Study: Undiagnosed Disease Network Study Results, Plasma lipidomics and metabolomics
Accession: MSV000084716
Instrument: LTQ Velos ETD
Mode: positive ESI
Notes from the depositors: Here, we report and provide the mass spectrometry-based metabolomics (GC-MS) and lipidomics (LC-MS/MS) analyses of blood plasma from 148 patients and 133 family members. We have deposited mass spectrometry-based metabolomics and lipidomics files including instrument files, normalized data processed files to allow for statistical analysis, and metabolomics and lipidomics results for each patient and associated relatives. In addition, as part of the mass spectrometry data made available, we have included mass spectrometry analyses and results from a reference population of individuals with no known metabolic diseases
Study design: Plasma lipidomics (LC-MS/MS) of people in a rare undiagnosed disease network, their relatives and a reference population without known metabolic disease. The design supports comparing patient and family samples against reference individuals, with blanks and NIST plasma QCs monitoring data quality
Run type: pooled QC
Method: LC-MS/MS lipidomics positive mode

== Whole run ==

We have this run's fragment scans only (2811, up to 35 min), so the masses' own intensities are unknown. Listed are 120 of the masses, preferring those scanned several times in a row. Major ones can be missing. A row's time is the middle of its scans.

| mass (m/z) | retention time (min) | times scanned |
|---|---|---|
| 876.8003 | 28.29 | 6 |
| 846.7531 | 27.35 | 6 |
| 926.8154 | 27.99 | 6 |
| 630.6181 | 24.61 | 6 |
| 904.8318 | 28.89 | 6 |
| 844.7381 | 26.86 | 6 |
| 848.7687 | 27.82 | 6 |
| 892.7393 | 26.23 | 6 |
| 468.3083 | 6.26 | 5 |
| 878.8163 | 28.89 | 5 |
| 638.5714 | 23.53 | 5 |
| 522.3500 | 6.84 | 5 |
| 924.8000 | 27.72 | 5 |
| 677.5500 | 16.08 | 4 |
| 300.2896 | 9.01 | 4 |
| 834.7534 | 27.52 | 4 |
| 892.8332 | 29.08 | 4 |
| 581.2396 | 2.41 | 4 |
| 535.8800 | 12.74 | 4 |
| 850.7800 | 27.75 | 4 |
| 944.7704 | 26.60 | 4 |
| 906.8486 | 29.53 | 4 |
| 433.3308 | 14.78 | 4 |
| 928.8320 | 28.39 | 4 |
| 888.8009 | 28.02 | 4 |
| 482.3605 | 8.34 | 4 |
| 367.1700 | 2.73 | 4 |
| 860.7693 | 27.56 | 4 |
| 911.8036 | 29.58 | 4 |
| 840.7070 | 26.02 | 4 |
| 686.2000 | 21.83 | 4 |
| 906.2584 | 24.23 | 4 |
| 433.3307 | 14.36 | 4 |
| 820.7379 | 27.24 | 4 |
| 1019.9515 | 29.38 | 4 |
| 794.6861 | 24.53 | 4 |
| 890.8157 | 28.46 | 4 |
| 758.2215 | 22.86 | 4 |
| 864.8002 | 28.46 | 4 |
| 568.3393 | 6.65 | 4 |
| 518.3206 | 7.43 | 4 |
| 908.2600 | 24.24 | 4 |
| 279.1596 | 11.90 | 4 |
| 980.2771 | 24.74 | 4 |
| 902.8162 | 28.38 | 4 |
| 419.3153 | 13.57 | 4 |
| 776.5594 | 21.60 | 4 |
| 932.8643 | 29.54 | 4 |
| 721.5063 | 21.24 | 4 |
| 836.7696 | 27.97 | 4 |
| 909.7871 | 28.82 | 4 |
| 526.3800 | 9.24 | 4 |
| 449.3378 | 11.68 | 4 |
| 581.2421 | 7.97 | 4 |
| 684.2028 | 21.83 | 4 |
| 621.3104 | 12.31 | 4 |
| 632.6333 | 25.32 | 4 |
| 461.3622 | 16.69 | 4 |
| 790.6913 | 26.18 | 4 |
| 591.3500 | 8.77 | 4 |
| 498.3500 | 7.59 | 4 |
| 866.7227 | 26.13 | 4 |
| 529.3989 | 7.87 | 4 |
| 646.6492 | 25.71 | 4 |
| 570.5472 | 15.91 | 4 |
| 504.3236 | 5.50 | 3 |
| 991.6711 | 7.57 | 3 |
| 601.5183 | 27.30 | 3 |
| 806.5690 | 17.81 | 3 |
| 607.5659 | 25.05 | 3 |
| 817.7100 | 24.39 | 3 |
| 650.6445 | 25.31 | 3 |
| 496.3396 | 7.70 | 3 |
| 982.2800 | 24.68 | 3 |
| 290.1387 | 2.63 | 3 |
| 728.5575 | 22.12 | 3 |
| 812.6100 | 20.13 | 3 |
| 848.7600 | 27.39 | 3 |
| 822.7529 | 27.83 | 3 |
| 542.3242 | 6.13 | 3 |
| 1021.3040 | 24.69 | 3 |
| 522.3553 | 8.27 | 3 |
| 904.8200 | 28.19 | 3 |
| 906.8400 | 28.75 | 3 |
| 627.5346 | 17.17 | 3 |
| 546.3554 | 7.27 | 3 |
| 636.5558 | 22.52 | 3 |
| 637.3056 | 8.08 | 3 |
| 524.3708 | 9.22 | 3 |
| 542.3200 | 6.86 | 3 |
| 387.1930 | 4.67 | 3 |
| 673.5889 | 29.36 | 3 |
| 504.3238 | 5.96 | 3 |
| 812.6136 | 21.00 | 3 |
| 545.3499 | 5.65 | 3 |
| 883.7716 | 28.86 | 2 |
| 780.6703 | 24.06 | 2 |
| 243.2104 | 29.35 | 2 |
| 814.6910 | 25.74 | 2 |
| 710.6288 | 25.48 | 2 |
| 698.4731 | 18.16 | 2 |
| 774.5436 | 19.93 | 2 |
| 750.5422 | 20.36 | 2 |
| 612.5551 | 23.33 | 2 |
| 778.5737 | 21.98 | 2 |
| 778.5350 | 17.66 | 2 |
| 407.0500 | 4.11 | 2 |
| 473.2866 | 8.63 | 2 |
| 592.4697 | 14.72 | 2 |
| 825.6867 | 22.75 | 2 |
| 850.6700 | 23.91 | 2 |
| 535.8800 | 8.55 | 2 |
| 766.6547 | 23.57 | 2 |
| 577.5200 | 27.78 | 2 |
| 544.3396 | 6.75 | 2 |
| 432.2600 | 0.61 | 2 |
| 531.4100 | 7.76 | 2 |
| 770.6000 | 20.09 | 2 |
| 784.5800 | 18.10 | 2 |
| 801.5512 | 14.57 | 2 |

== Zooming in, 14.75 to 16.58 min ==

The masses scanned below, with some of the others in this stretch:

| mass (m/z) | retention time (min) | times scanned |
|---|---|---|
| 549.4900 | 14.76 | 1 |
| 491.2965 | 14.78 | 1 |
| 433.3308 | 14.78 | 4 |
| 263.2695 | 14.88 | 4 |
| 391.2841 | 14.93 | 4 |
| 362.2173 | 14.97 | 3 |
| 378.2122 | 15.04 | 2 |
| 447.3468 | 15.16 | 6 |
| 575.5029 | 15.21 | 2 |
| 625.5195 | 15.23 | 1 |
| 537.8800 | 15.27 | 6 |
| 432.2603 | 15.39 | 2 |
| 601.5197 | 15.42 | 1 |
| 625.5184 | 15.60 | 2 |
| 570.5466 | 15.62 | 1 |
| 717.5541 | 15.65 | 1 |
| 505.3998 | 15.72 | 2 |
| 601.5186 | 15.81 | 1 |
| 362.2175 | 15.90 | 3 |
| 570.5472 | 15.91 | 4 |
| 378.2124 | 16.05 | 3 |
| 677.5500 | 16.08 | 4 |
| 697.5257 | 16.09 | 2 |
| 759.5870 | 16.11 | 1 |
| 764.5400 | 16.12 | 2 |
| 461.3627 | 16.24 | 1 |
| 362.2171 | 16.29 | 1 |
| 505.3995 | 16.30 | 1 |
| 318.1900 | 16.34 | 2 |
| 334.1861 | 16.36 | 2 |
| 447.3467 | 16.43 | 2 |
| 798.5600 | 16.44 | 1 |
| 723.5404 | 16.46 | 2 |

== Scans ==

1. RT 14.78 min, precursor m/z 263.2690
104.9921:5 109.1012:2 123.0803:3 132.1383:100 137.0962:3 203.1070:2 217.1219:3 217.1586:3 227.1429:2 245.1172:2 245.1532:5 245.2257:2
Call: Tentative composition C14H35N2O2+.
Fragment ions: 132.1383 C7H18NO+

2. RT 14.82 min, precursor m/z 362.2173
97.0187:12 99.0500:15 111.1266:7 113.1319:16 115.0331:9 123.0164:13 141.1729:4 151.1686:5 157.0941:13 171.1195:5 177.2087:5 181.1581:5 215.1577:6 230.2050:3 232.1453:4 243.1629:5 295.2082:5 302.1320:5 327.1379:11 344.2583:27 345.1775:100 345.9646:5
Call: Ion formula C17H32NO7+; adduct and structure open. This scan alone may not settle the call.

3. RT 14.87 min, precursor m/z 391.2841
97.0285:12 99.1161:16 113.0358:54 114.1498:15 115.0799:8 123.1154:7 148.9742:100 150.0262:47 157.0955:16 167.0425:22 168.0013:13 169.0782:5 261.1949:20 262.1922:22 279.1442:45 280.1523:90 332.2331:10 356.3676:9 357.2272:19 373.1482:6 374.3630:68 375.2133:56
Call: Tentative composition C24H39O4+. Much of the strong signal is not assigned to this ion.

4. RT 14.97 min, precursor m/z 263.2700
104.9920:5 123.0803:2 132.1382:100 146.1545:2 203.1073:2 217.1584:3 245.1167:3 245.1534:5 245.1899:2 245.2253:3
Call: Tentative composition C14H35N2O2+.
Fragment ions: 132.1382 C7H18NO+

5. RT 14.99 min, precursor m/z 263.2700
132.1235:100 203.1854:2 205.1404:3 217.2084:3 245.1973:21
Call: Tentative composition C14H35N2O2+. This scan alone may not settle the call. Much of the strong signal is not assigned to this ion.

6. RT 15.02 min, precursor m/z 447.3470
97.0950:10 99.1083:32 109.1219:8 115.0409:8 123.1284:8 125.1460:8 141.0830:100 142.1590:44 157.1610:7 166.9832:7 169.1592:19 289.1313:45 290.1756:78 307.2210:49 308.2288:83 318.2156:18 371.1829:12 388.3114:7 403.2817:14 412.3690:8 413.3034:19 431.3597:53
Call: Tentative composition C28H47O4+. Much of the strong signal is not assigned to this ion.

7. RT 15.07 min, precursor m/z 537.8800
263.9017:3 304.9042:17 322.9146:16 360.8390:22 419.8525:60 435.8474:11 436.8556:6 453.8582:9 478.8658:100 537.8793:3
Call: Reads as inorganic or metal-containing ion.

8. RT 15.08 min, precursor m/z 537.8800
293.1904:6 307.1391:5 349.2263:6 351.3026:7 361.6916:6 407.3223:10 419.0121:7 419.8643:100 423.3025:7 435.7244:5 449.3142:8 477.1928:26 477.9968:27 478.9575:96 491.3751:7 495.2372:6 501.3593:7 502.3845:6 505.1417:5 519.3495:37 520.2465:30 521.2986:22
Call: Reads as inorganic or metal-containing ion. This scan alone may not settle the call.

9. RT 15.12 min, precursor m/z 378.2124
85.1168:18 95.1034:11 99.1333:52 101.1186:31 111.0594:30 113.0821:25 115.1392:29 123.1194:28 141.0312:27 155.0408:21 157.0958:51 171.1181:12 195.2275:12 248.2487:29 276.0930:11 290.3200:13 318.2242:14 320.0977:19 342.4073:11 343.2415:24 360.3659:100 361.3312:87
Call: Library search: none. No formula scored well. Low-mass fragments fit 113.0821 C4H9N4+.

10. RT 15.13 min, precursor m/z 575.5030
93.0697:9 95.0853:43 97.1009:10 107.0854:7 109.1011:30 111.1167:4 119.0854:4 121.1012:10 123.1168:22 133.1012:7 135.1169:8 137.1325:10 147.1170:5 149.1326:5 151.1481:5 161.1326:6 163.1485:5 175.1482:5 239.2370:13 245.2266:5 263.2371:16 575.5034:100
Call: Ion formula C37H67O4+; adduct and structure open. Class: Glycerolipids.
Fragment ions: 575.5034 C37H67O4+ (precursor) | 263.2371 C18H31O+ | 245.2266 C18H29+ | 239.2370 C16H31O+ | 175.1482 C13H19+ | 163.1485 C12H19+ | 161.1326 C12H17+ | 151.1481 C11H19+ | 149.1326 C11H17+ | 147.1170 C11H15+ | 137.1325 C10H17+ | 135.1169 C10H15+ | 133.1012 C10H13+ | 123.1168 C9H15+ | 121.1012 C9H13+ | 119.0854 C9H11+ | 111.1167 C8H15+ | 109.1011 C8H13+ | 107.0854 C8H11+ | 97.1009 C7H13+ | 95.0853 C7H11+ | 93.0697 C7H9+

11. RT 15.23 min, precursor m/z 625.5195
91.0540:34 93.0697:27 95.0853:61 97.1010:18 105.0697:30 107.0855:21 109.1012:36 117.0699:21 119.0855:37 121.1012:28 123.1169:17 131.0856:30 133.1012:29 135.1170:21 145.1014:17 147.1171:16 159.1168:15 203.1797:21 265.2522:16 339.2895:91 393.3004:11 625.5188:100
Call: C41H69O4+; most likely C41H70O5 as [M+H-H2O]+. No structure assigned. Class: Glycerolipids.
Fragment ions: 625.5188 C41H69O4+ (precursor) | 393.3004 C24H41O4+ | 339.2895 C21H39O3+ | 265.2522 C18H33O+ | 203.1797 C15H23+ | 159.1168 C12H15+ | 147.1171 C11H15+ | 145.1014 C11H13+ | 135.1170 C10H15+ | 133.1012 C10H13+ | 131.0856 C10H11+ | 123.1169 C9H15+ | 121.1012 C9H13+ | 119.0855 C9H11+ | 117.0699 C9H9+ | 109.1012 C8H13+ | 107.0855 C8H11+ | 105.0697 C8H9+ | 97.1010 C7H13+ | 95.0853 C7H11+ | 93.0697 C7H9+ | 91.0540 C7H7+

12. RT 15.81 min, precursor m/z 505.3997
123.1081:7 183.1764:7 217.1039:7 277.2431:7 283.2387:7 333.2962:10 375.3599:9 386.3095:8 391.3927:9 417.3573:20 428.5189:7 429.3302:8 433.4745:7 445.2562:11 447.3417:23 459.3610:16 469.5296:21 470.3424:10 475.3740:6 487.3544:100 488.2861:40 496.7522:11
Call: Tentative composition C30H53N2O4+. This scan alone may not settle the call.

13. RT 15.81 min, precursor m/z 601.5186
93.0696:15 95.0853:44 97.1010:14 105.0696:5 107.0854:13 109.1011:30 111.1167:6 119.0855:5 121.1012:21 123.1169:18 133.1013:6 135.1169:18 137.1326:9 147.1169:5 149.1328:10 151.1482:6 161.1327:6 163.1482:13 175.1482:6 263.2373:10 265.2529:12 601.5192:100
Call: C39H69O4+; most likely C39H70O5 as [M+H-H2O]+. No structure assigned.
Fragment ions: 601.5192 C39H69O4+ (precursor) | 265.2529 C18H33O+ | 263.2373 C18H31O+ | 175.1482 C13H19+ | 163.1482 C12H19+ | 161.1327 C12H17+ | 151.1482 C11H19+ | 149.1328 C11H17+ | 147.1169 C11H15+ | 137.1326 C10H17+ | 135.1169 C10H15+ | 133.1013 C10H13+ | 123.1169 C9H15+ | 121.1012 C9H13+ | 119.0855 C9H11+ | 111.1167 C8H15+ | 109.1011 C8H13+ | 107.0854 C8H11+ | 105.0696 C8H9+ | 97.1010 C7H13+ | 95.0853 C7H11+ | 93.0696 C7H9+

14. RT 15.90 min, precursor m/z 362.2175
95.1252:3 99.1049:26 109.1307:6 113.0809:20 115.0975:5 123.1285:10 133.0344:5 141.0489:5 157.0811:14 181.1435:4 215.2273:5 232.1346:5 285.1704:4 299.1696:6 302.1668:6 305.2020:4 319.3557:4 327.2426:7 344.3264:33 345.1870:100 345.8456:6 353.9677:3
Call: Ion formula C17H32NO7+; adduct and structure open. This scan alone may not settle the call.

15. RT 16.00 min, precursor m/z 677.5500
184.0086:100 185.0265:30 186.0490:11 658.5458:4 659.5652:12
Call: Tentative composition C37H76N2O6P+. The selected precursor is its M+2 isotope peak.

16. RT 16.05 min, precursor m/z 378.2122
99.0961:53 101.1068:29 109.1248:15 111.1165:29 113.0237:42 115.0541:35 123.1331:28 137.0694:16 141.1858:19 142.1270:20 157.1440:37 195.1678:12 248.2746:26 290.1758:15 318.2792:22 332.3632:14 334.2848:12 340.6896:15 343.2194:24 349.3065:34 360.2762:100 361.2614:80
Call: Tentative composition C17H32NO8+. This scan alone may not settle the call.

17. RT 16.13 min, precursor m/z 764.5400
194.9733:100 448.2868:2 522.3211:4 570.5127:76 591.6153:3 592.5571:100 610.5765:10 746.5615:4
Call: Tentative composition C40H79NO10P+. This scan alone may not settle the call.
Fragment ions: 610.5765 C38H76NO4+

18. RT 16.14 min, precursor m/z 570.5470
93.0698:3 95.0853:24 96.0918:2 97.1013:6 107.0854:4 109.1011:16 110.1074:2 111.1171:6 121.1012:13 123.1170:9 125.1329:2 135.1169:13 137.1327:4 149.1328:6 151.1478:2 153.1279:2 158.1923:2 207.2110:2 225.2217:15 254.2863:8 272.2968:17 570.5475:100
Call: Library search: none. No formula scored well. Low-mass fragments fit 153.1279 C10H17O+, 151.1478 C11H19+, 149.1328 C11H17+, 137.1327 C10H17+, 135.1169 C10H15+, 125.1329 C9H17+, 123.1170 C9H15+, 121.1012 C9H13+, 111.1171 C8H15+, 109.1011 C8H13+, 107.0854 C8H11+, 97.1013 C7H13+, 95.0853 C7H11+, 93.0698 C7H9+.

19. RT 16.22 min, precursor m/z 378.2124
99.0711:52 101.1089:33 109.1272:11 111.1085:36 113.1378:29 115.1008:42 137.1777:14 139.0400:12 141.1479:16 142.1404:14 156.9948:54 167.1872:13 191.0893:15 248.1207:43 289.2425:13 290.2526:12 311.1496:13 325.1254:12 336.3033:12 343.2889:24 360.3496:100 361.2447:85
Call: Tentative composition C17H32NO8+. This scan alone may not settle the call.

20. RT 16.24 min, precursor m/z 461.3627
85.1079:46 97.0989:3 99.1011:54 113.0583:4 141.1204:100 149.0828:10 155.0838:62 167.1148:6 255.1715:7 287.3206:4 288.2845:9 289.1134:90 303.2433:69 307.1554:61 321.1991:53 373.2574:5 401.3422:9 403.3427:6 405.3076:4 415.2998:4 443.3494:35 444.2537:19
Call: Tentative composition C29H49O4+. This scan alone may not settle the call. Much of the strong signal is not assigned to this ion.

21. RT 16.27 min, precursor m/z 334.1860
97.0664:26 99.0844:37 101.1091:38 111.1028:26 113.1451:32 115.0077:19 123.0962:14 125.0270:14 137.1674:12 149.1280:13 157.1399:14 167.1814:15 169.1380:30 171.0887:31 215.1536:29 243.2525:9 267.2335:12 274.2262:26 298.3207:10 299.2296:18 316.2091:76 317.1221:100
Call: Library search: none. No formula scored well. Low-mass fragments fit 149.1280 C6H17N2O2+.

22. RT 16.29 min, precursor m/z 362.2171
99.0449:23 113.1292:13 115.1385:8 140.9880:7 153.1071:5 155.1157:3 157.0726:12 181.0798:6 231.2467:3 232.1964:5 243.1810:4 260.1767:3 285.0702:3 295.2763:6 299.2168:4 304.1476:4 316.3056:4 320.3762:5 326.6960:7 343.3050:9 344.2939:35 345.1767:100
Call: Ion formula C17H32NO7+; adduct and structure open. This scan alone may not settle the call.

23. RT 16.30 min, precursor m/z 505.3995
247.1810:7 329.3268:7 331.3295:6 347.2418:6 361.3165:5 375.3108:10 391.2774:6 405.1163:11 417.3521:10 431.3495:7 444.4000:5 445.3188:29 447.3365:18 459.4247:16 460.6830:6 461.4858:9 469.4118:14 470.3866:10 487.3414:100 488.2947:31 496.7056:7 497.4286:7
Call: Tentative composition C30H53N2O4+. This scan alone may not settle the call.

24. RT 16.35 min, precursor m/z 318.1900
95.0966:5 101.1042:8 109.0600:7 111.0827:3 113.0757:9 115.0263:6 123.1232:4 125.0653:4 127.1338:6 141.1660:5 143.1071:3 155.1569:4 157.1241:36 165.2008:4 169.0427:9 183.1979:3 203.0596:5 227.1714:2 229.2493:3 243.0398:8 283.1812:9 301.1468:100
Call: Ion formula C15H28NO6+; adduct and structure open. This scan alone may not settle the call. Much of the strong signal is not assigned to this ion.

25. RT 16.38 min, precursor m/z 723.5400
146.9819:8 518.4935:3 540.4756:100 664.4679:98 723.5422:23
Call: Tentatively the lipid SM 34:2;O2 (C39H77N2O6P, [M+Na]+).
Fragment ions: 723.5422 C39H77N2NaO6P+ (precursor) | 664.4679 C36H68NNaO6P+ loss of C3H9N | 146.9819 C2H5NaO4P+

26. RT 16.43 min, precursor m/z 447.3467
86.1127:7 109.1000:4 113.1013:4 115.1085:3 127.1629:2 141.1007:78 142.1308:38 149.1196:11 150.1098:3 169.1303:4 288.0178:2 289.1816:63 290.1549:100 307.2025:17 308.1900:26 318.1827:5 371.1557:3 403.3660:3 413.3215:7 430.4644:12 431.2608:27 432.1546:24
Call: Tentative composition C28H47O4+. This scan alone may not settle the call. Much of the strong signal is not assigned to this ion.

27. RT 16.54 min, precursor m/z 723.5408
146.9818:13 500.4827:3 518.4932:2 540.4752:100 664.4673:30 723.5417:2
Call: Tentatively the lipid SM 34:2;O2 (C39H77N2O6P, [M+Na]+).
Fragment ions: 723.5417 C39H77N2NaO6P+ (precursor) | 664.4673 C36H68NNaO6P+ loss of C3H9N | 540.4752 C34H63NNaO2+ | 146.9818 C2H5NaO4P+

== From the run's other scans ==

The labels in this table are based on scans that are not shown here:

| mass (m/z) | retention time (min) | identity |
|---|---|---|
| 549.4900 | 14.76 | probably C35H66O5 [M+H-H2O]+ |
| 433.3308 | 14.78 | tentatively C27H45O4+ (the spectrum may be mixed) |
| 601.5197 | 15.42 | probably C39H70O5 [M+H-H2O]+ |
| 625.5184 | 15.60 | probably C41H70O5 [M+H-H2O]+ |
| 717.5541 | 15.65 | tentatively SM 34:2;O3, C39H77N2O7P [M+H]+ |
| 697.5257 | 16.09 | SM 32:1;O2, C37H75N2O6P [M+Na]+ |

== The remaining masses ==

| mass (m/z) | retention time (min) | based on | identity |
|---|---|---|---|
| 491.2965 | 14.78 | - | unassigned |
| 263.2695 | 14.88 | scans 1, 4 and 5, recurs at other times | tentatively C14H35N2O2+ (perhaps background, or a peak's tail) |
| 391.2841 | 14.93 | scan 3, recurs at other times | tentatively C24H39O4+ (the spectrum may be mixed) (perhaps background, or a peak's tail) |
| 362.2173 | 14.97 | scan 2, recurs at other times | probably C17H32NO7+ (perhaps background, or a peak's tail) |
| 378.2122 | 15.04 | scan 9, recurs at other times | unassigned (perhaps background, or a peak's tail) |
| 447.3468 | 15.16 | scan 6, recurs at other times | tentatively C28H47O4+ (the spectrum may be mixed) (perhaps background, or a peak's tail) |
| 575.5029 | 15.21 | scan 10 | C37H67O4+ |
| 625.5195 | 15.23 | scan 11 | probably C41H70O5 [M+H-H2O]+ |
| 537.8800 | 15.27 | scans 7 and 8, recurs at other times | probably an inorganic or metal-containing ion (perhaps background, or a peak's tail) |
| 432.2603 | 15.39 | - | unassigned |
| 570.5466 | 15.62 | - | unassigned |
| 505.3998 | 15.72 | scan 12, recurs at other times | tentatively C30H53N2O4+ (perhaps background, or a peak's tail) |
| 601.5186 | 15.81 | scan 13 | probably C39H70O5 [M+H-H2O]+ |
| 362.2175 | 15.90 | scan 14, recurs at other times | probably C17H32NO7+ (perhaps background, or a peak's tail) |
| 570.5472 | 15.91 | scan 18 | unassigned |
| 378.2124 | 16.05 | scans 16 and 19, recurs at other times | tentatively C17H32NO8+ (perhaps background, or a peak's tail) |
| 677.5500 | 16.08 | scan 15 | perhaps an isotope peak of C37H76N2O6P+ |
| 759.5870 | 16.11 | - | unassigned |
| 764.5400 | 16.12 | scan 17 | tentatively C40H79NO10P+ |
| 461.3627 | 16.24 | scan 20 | tentatively C29H49O4+ (the spectrum may be mixed) |
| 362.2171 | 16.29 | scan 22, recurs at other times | probably C17H32NO7+ (perhaps background, or a peak's tail) |
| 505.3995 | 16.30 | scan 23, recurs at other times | tentatively C30H53N2O4+ (perhaps background, or a peak's tail) |
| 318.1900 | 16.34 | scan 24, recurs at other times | probably C15H28NO6+ (the spectrum may be mixed) (perhaps background, or a peak's tail) |
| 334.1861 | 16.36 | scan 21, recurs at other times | unassigned (perhaps background, or a peak's tail) |
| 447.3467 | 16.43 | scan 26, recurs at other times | tentatively C28H47O4+ (the spectrum may be mixed) (perhaps background, or a peak's tail) |
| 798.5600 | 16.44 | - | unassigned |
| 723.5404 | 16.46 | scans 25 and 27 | tentatively SM 34:2;O2, C39H77N2O6P [M+Na]+ |